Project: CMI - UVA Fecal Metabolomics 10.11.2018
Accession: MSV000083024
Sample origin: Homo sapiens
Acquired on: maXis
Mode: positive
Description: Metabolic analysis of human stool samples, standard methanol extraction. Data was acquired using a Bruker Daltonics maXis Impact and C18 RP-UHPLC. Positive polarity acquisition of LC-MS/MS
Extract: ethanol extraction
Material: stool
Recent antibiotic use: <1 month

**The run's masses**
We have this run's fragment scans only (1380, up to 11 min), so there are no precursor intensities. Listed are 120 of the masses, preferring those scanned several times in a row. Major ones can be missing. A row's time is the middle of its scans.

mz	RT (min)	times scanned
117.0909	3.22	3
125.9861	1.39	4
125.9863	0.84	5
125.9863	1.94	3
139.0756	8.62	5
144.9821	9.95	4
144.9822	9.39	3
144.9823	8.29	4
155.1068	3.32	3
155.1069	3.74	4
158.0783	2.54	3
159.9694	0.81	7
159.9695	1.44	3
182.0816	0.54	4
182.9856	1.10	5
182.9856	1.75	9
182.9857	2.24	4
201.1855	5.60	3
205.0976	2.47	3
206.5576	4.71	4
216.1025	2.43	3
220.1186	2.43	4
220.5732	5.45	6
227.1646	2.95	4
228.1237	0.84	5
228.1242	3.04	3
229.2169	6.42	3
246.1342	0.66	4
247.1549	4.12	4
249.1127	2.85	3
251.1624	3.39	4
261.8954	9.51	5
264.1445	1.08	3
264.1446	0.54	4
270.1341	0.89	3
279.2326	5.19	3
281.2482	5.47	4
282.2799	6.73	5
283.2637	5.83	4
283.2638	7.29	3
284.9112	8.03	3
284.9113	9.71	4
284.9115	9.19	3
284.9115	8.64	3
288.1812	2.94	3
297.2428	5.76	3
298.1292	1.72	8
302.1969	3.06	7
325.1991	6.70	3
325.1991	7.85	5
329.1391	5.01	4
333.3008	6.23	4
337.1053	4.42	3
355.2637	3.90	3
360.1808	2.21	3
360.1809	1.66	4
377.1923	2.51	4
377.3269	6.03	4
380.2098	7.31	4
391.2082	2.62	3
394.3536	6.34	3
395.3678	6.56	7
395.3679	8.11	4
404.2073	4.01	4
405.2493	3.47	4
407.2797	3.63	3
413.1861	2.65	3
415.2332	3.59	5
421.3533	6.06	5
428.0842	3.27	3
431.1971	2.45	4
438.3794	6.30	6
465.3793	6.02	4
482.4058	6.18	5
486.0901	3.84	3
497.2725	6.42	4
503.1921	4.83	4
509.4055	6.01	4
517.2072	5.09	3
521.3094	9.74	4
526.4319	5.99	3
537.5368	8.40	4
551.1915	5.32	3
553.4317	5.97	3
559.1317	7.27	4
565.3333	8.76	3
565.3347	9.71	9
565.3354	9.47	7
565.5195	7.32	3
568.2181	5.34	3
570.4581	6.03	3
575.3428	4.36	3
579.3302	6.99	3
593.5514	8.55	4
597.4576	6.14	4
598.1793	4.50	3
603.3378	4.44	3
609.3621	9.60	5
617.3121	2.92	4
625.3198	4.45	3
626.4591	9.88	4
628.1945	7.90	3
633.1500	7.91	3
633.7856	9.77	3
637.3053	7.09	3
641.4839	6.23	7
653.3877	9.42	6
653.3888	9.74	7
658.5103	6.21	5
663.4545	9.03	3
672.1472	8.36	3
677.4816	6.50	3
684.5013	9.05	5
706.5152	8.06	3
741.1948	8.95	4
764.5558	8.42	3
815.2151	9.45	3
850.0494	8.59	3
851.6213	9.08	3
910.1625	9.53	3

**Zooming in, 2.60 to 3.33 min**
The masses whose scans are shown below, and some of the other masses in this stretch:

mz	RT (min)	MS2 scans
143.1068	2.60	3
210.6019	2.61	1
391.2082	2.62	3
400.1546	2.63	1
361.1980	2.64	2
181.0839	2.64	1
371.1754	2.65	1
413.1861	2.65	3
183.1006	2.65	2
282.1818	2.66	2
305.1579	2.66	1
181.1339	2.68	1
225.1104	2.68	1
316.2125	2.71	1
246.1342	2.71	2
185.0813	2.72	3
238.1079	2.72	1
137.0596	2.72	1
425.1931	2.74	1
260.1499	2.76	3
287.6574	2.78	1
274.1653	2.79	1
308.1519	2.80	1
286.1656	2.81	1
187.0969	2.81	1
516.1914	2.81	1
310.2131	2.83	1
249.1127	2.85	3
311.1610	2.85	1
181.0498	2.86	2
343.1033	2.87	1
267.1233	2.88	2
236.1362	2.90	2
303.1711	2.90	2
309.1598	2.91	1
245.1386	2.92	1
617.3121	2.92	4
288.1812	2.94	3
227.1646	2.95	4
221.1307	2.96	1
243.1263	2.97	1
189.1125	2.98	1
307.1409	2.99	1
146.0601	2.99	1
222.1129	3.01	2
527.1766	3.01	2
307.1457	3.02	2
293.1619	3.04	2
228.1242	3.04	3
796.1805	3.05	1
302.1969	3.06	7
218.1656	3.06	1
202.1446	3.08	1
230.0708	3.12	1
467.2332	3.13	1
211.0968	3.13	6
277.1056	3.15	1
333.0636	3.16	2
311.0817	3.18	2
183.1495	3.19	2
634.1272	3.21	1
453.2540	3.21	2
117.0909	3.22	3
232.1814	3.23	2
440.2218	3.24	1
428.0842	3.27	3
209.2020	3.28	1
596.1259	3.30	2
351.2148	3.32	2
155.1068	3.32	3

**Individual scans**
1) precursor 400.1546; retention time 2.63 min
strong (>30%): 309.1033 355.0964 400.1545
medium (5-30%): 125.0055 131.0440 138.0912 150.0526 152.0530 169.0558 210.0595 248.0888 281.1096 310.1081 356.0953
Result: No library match. Candidate ion formulas, none certain: C17H26N3O6S+ 0.14. Precursor loses C2H7N to 355.0964.

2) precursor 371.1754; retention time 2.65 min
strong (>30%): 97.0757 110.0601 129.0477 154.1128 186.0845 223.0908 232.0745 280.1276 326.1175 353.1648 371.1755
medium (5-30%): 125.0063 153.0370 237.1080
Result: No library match. Candidate ion formulas, none certain: C16H27N4O4S+ 0.08. Precursor loses H2O to 353.1648, C2H7N to 326.1175. Fragments with one fitting formula: 97.0757 C5H9N2+.

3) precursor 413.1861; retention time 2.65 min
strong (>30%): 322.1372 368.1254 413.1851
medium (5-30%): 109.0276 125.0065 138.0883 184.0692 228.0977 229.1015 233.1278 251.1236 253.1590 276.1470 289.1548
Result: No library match. No confident formula. Precursor loses C2H7N to 368.1254.

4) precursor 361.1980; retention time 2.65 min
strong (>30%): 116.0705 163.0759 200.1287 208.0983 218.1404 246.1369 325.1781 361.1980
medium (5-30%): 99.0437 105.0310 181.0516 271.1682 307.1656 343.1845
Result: Ion C16H29N2O7+, likely [M+H]+ of C16H28N2O7; structure open. A better scan would help confirm this. Estimated probability 0.70.
Fragment ions:
- 361.1980 C16H29N2O7+ precursor
- 343.1845 C16H27N2O6+ loss of H2O
- 325.1781 C16H25N2O5+ loss of 2 H2O
- 307.1656 C16H23N2O4+ loss of 3 H2O
- 246.1369 C14H18N2O2+•
- 218.1404 C13H18N2O+•
- 200.1287 C10H18NO3+
- 181.0516 C12H7NO+•
- 163.0759 C10H11O2+
- 116.0705 C5H10NO2+
- 99.0437 C5H7O2+

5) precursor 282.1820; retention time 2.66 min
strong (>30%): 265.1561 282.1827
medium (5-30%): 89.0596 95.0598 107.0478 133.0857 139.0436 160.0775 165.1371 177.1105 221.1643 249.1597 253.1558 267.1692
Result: Ion formula C14H24N3O3+; adduct and structure open. A better scan would help confirm this. Estimated probability 0.94.
Structure candidates for C14H23N3O3 [M+H]+, most likely first:
- O=C(O)CCCCCCCC(=O)NCCc1cnc[nH]1 (in silico) 0.10
- 3-(1H-imidazol-5-yl)-2-(octanoylamino)propanoic acid, CCCCCCCC(=O)NC(Cc1cnc[nH]1)C(=O)O 0.05
- His-C8:0, CCCCCCCC(=O)NC(Cc1ncc[nH]1)C(=O)O 0.04
- something else 0.81
Fragment ions:
- 282.1827 C14H24N3O3+ precursor
- 265.1561 C14H21N2O3+ loss of NH3
- 253.1558 C13H21N2O3+ loss of CH3N
- 221.1643 C13H21N2O+ loss of CH3NO2
- 107.0478 C5H5N3+•
- 95.0598 C5H7N2+

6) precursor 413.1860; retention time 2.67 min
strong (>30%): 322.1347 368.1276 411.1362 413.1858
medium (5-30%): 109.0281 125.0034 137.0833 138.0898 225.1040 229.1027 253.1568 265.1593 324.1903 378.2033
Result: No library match. No confident formula. Precursor loses C2H7N to 368.1276.

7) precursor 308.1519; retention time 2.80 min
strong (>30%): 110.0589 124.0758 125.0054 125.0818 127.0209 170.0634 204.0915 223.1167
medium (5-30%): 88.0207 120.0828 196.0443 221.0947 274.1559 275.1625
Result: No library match. No confident formula.

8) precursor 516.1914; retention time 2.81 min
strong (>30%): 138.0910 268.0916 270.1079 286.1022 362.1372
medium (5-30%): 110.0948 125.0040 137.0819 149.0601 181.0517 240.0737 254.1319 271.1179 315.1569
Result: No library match. No confident formula.

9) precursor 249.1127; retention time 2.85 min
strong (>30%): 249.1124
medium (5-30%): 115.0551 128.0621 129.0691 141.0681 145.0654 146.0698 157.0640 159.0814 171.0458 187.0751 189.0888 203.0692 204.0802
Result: Ion formula C14H17O4+; adduct and structure open.

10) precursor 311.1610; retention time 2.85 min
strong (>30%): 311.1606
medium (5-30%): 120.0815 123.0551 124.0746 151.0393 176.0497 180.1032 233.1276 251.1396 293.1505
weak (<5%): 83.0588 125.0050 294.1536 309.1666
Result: Ion formula probably C15H23N2O5+. Estimated probability 0.59.
Fragment ions:
- 311.1606 C15H23N2O5+ precursor
- 293.1505 C15H21N2O4+ loss of H2O
- 251.1396 C13H19N2O3+ loss of C2H4O2
- 233.1276 C13H17N2O2+ loss of C2H6O3
- 180.1032 C10H14NO2+
- 151.0393 C8H7O3+
- 124.0746 C7H10NO+
- 123.0551 C6H7N2O+
- 120.0815 C8H10N+

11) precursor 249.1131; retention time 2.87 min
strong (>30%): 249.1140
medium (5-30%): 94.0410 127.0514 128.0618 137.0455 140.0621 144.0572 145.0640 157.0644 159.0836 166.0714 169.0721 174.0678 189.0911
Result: Ion formula probably C14H17O4+.

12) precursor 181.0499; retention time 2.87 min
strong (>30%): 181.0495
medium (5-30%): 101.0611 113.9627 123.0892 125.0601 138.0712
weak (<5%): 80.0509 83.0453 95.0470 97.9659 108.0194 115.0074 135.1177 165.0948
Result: Ion formula probably C9H9O4+.

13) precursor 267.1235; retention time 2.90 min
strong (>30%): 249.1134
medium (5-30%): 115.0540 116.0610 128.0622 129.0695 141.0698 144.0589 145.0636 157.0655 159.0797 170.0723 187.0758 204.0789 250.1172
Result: Ion C14H19O5+, likely [M+H]+ of C14H18O5; structure open. Estimated probability 0.90.
Fragment ions:
- 249.1134 C14H17O4+ loss of H2O
- 187.0758 C12H11O2+
- 159.0797 C11H11O+
- 157.0655 C11H9O+
- 145.0636 C10H9O+
- 141.0698 C11H9+
- 129.0695 C10H9+
- 115.0540 C9H7+

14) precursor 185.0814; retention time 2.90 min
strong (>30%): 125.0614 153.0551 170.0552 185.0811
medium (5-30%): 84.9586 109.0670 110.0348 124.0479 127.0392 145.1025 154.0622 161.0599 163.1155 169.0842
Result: Ion C9H13O4+, likely [M+H]+ of C9H12O4; structure open.

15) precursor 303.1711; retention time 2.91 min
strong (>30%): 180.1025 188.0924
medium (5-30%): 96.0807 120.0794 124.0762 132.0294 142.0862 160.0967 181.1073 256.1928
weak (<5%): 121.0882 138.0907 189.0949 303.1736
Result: Ion formula C17H23N2O3+; adduct and structure open. A better scan would help confirm this. Estimated probability 0.97.
Fragment ions:
- 303.1736 C17H23N2O3+ precursor
- 180.1025 C10H14NO2+
- 160.0967 C7H14NO3+
- 142.0862 C7H12NO2+
- 124.0762 C7H10NO+
- 96.0807 C6H10N+

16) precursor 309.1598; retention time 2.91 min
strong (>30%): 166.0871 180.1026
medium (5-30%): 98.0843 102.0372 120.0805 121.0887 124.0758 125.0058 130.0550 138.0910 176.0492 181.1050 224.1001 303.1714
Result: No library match. No confident formula. Fragments with one fitting formula: 120.0805 C8H10N+.

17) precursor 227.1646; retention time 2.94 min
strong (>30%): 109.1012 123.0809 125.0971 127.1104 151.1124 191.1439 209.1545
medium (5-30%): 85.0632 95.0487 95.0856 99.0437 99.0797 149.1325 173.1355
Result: Ion C13H23O3+, likely [M+H]+ of C13H22O3; structure open. Estimated probability 0.88.
Structure candidates for C13H22O3 [M+H]+, most likely first:
- 6,6-dimethyl-2,5,10-undecanetrione, CC(=O)CCCC(C)(C)C(=O)CCC(C)=O 0.19
- something else 0.81
Fragment ions:
- 209.1545 C13H21O2+ loss of H2O
- 191.1439 C13H19O+ loss of 2 H2O
- 151.1124 C10H15O+ loss of C3H8O2
- 149.1325 C11H17+ loss of C2H6O3
- 125.0971 C8H13O+
- 123.0809 C8H11O+
- 109.1012 C8H13+
- 99.0797 C6H11O+
- 99.0437 C5H7O2+
- 95.0856 C7H11+
- 95.0487 C6H7O+

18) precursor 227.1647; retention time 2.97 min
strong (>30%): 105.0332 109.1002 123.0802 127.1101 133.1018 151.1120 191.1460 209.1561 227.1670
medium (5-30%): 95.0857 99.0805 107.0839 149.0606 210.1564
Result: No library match. No confident formula. Fragments with one fitting formula: 95.0857 C7H11+.

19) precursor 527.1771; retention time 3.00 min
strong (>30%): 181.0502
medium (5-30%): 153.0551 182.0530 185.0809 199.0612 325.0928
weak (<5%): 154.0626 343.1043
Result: [M+H]+ of C24H30O13; a weak lead is COc1cc(C(=O)OCC2OC(Oc3cc(OC)c(OC)c(OC)c3)C(O)C(O)C2O)cc(OC)c1O or something close to it. Estimated probability 0.53. Class: Tannins.
Structure candidates for C24H30O13 [M+H]+, most likely first:
- COc1cc(C(=O)OCC2OC(Oc3cc(OC)c(OC)c(OC)c3)C(O)C(O)C2O)cc(OC)c1O 0.12
- COc1cc(OC)c(OC2OC(COC(=O)c3cc(OC)c(O)c(OC)c3)C(O)C(O)C2O)c(OC)c1 (in silico) 0.04
- something else 0.84
Fragment ions:
- 343.1043 C15H19O9+
- 325.0928 C15H17O8+
- 199.0612 C9H11O5+
- 185.0809 C9H13O4+
- 181.0502 C9H9O4+
- 153.0551 C8H9O3+

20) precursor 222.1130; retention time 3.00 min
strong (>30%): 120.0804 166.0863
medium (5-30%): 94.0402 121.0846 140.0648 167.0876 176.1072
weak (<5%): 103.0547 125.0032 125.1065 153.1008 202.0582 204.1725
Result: [M+H]+ of C12H15NO3, probably 3-phenyl-2-(propanoylamino)propanoic acid, CCC(=O)NC(Cc1ccccc1)C(=O)O. Estimated probability 0.71. Class: Carboxylic acids and derivatives.
Structure candidates for C12H15NO3 [M+H]+, most likely first:
- 3-phenyl-2-(propanoylamino)propanoic acid, CCC(=O)NC(Cc1ccccc1)C(=O)O 0.71
- something else 0.29
Fragment ions:
- 176.1072 C11H14NO+ loss of CH2O2
- 166.0863 C9H12NO2+ loss of C3H4O
- 120.0804 C8H10N+ phenylalanine immonium
- 94.0402 C6H6O+•

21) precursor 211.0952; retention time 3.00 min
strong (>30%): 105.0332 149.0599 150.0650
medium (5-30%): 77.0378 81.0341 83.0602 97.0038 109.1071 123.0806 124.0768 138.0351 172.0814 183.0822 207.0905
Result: [M+H]+ of C11H14O4, probably 2-(2-Hydroxyethoxy)ethyl benzoate, O=C(OCCOCCO)c1ccccc1. Estimated probability 0.70. Class: Benzene and substituted derivatives. A better scan would help confirm this.
Structure candidates for C11H14O4 [M+H]+, most likely first:
- 2-(2-Hydroxyethoxy)ethyl benzoate, O=C(OCCOCCO)c1ccccc1 0.70
- something else 0.30
Fragment ions:
- 149.0599 C9H9O2+ loss of C2H6O2
- 123.0806 C8H11O+ loss of C3H4O3
- 105.0332 C7H5O+ benzoyl
- 81.0341 C5H5O+
- 77.0378 C6H5+ phenyl

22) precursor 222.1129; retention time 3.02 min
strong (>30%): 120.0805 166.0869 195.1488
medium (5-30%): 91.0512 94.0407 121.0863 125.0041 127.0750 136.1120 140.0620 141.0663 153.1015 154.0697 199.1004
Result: Ion C12H16NO3+, likely [M+H]+ of C12H15NO3; structure open. Estimated probability 0.91.
Structure candidates for C12H15NO3 [M+H]+, most likely first:
- 3-phenyl-2-(propanoylamino)propanoic acid, CCC(=O)NC(Cc1ccccc1)C(=O)O 0.22
- something else 0.78
Fragment ions:
- 166.0869 C9H12NO2+ loss of C3H4O
- 140.0620 C11H8+•
- 136.1120 C9H14N+ loss of C3H2O3
- 127.0750 C7H11O2+ loss of C5H5NO
- 120.0805 C8H10N+
- 94.0407 C6H6O+•

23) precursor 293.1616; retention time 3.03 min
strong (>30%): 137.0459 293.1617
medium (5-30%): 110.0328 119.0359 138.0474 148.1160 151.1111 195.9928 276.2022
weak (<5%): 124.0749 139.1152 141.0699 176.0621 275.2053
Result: Ion formula probably C14H21N4O3+. Estimated probability 0.58.
Structure candidates for C14H20N4O3 [M+H]+, most likely first:
- CCC(C)Oc1ncnc2c1ncn2C1CCC(CO)O1 0.14
- [(2S,5R)-5-(6-butoxypurin-9-yl)oxolan-2-yl]methanol, CCCCOc1ncnc2c1ncn2C1CCC(CO)O1 0.04
- CC(C)(C)OCC1CCC(n2cnc3c(=O)[nH]cnc32)O1 0.03
- CC(C)COc1ncnc2c1ncn2C1CCC(CO)O1 0.03
- something else 0.76
Fragment ions:
- 293.1617 C14H21N4O3+ precursor
- 151.1111 C10H15O+
- 141.0699 C11H9+
- 137.0459 C5H5N4O+
- 124.0749 C7H10NO+
- 119.0359 C5H3N4+

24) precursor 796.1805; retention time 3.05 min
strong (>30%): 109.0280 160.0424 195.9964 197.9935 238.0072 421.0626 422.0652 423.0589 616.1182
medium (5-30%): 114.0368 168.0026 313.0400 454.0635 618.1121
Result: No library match. No confident formula. Precursor loses C6H12O6 to 616.1182.

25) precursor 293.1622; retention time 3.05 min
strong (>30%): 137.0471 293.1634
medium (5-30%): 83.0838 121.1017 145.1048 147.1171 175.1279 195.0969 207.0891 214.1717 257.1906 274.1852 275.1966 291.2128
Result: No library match. No confident formula. Fragments with one fitting formula: 147.1171 C11H15+, 121.1017 C9H13+.

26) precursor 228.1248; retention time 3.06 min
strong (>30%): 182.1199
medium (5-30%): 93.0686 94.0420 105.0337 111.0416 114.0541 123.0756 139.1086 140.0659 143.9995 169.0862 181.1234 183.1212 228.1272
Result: Ion formula C11H18NO4+; adduct and structure open. A better scan would help confirm this.

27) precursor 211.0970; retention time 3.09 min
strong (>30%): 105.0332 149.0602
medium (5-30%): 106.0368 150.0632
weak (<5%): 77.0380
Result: [M+H]+ of C11H14O4, probably 2-(2-Hydroxyethoxy)ethyl benzoate, O=C(OCCOCCO)c1ccccc1. Estimated probability 0.76. Class: Benzene and substituted derivatives.
Structure candidates for C11H14O4 [M+H]+, most likely first:
- 2-(2-Hydroxyethoxy)ethyl benzoate, O=C(OCCOCCO)c1ccccc1 0.76
- something else 0.24
Fragment ions:
- 149.0602 C9H9O2+ loss of C2H6O2
- 105.0332 C7H5O+ benzoyl
- 77.0380 C6H5+ phenyl

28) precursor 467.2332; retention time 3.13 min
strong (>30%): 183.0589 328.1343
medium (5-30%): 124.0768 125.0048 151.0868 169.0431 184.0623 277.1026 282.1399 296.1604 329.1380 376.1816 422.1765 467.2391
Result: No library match. No confident formula. Precursor loses C2H7N to 422.1765. Fragments with one fitting formula: 124.0768 C7H10NO+.

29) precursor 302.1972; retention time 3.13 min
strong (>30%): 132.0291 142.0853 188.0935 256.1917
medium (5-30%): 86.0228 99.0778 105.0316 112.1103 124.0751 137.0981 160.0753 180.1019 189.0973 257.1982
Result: Ion C15H28NO5+, likely [M+H]+ of C15H27NO5; structure open. Estimated probability 0.80.
Fragment ions:
- 256.1917 C14H26NO3+ loss of CH2O2
- 160.0753 C10H10NO+
- 142.0853 C7H12NO2+
- 132.0291 C4H6NO4+
- 124.0751 C7H10NO+
- 86.0228 C3H4NO2+

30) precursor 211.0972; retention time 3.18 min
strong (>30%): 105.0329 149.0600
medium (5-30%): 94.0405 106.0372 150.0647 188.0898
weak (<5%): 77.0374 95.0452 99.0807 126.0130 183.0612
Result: Ion formula C11H15O4+; adduct and structure open. A better scan would help confirm this. Estimated probability 0.95.
Structure candidates for C11H14O4 [M+H]+, most likely first:
- 2-(2-Hydroxyethoxy)ethyl benzoate, O=C(OCCOCCO)c1ccccc1 0.16
- something else 0.84
Fragment ions:
- 149.0600 C9H9O2+ loss of C2H6O2
- 105.0329 C7H5O+
- 94.0405 C6H6O+•

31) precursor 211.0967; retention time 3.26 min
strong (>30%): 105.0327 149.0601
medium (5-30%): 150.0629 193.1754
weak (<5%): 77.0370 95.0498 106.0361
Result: [M+H]+ of C11H14O4, probably 2-(2-Hydroxyethoxy)ethyl benzoate, O=C(OCCOCCO)c1ccccc1. Estimated probability 0.74. Class: Benzene and substituted derivatives.
Structure candidates for C11H14O4 [M+H]+, most likely first:
- 2-(2-Hydroxyethoxy)ethyl benzoate, O=C(OCCOCCO)c1ccccc1 0.74
- something else 0.26
Fragment ions:
- 149.0601 C9H9O2+ loss of C2H6O2
- 105.0327 C7H5O+ benzoyl

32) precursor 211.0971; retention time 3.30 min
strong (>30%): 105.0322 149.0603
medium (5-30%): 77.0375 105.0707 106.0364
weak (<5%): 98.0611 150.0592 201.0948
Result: Tentatively 2-(2-Hydroxyethoxy)ethyl benzoate, O=C(OCCOCCO)c1ccccc1 (C11H14O4, [M+H]+). Estimated probability 0.66. Class: Benzene and substituted derivatives. A better scan would help confirm this.
Structure candidates for C11H14O4 [M+H]+, most likely first:
- 2-(2-Hydroxyethoxy)ethyl benzoate, O=C(OCCOCCO)c1ccccc1 0.66
- something else 0.34
Fragment ions:
- 149.0603 C9H9O2+ loss of C2H6O2
- 105.0707 C8H9+
- 77.0375 C6H5+

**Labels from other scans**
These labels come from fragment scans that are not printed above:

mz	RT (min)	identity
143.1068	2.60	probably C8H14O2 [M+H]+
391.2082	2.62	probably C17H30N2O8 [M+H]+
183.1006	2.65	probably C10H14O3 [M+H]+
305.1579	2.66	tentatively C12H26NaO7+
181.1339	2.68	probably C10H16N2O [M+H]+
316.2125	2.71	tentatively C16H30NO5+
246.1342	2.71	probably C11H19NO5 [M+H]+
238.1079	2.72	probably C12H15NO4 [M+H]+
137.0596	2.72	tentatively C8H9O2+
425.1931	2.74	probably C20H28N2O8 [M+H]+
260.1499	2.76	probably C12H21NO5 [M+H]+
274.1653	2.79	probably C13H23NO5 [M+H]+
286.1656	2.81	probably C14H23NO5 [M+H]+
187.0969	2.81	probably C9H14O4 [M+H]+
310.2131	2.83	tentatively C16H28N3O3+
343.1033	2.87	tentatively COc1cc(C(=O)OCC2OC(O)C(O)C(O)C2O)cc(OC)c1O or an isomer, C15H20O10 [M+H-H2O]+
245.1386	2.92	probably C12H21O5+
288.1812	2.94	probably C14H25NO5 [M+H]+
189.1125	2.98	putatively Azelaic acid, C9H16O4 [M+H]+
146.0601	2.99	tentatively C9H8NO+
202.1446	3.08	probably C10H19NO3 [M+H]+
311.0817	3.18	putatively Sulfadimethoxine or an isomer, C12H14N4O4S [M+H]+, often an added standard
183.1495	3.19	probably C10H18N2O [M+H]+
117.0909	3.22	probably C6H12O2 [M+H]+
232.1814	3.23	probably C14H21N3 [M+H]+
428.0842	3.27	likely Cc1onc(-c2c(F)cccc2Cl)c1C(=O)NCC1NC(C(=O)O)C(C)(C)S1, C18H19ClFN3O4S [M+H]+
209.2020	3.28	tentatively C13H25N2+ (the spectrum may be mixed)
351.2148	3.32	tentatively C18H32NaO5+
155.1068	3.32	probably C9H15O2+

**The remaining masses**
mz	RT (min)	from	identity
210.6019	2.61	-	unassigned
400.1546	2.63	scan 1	unassigned
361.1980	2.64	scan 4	probably C16H28N2O7 [M+H]+
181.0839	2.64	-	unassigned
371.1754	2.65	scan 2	unassigned
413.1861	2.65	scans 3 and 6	unassigned
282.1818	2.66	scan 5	probably C14H24N3O3+
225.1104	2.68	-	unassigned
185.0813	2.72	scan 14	probably C9H12O4 [M+H]+
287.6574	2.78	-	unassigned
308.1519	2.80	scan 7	unassigned
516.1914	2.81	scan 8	unassigned
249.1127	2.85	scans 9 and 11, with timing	probably [M+H-H2O]+ of the molecule that gives 267.1233 (C14H18O5)
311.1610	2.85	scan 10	tentatively C15H23N2O5+
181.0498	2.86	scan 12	tentatively C9H9O4+
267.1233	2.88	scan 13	probably C14H18O5 [M+H]+
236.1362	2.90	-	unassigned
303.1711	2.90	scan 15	probably C17H23N2O3+
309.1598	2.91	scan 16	unassigned
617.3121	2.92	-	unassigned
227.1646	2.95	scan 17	probably C13H22O3 [M+H]+
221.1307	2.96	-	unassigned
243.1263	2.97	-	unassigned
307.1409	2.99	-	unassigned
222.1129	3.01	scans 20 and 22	likely 3-phenyl-2-(propanoylamino)propanoic acid, C12H15NO3 [M+H]+
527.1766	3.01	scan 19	tentatively COc1cc(C(=O)OCC2OC(Oc3cc(OC)c(OC)c(OC)c3)C(O)C(O)C2O)cc(OC)c1O or an isomer, C24H30O13 [M+H]+
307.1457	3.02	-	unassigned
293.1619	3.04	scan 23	tentatively C14H21N4O3+
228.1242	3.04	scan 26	probably C11H18NO4+
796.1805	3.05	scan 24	unassigned
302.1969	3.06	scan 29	probably C15H27NO5 [M+H]+
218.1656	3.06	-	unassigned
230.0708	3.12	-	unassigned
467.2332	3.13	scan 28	unassigned
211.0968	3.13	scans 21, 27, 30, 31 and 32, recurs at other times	likely 2-(2-Hydroxyethoxy)ethyl benzoate, C11H14O4 [M+H]+, usually a lab contaminant (perhaps background, or a peak's tail)
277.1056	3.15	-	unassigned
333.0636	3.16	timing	probably [M+Na]+ of the molecule that gives 311.0817 (putatively Sulfadimethoxine or an isomer), often an added standard
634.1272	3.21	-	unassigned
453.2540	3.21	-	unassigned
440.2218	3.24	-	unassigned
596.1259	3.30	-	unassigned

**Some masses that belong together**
- At 2.88 min, 2 masses probably come from one molecule, C14H18O5: 267.1233 [M+H]+ and 249.1127 [M+H-H2O]+.
- At 3.18 min, 2 masses probably come from one molecule, putatively Sulfadimethoxine or an isomer (C12H14N4O4S), often an added standard: 311.0817 [M+H]+ and 333.0636 [M+Na]+.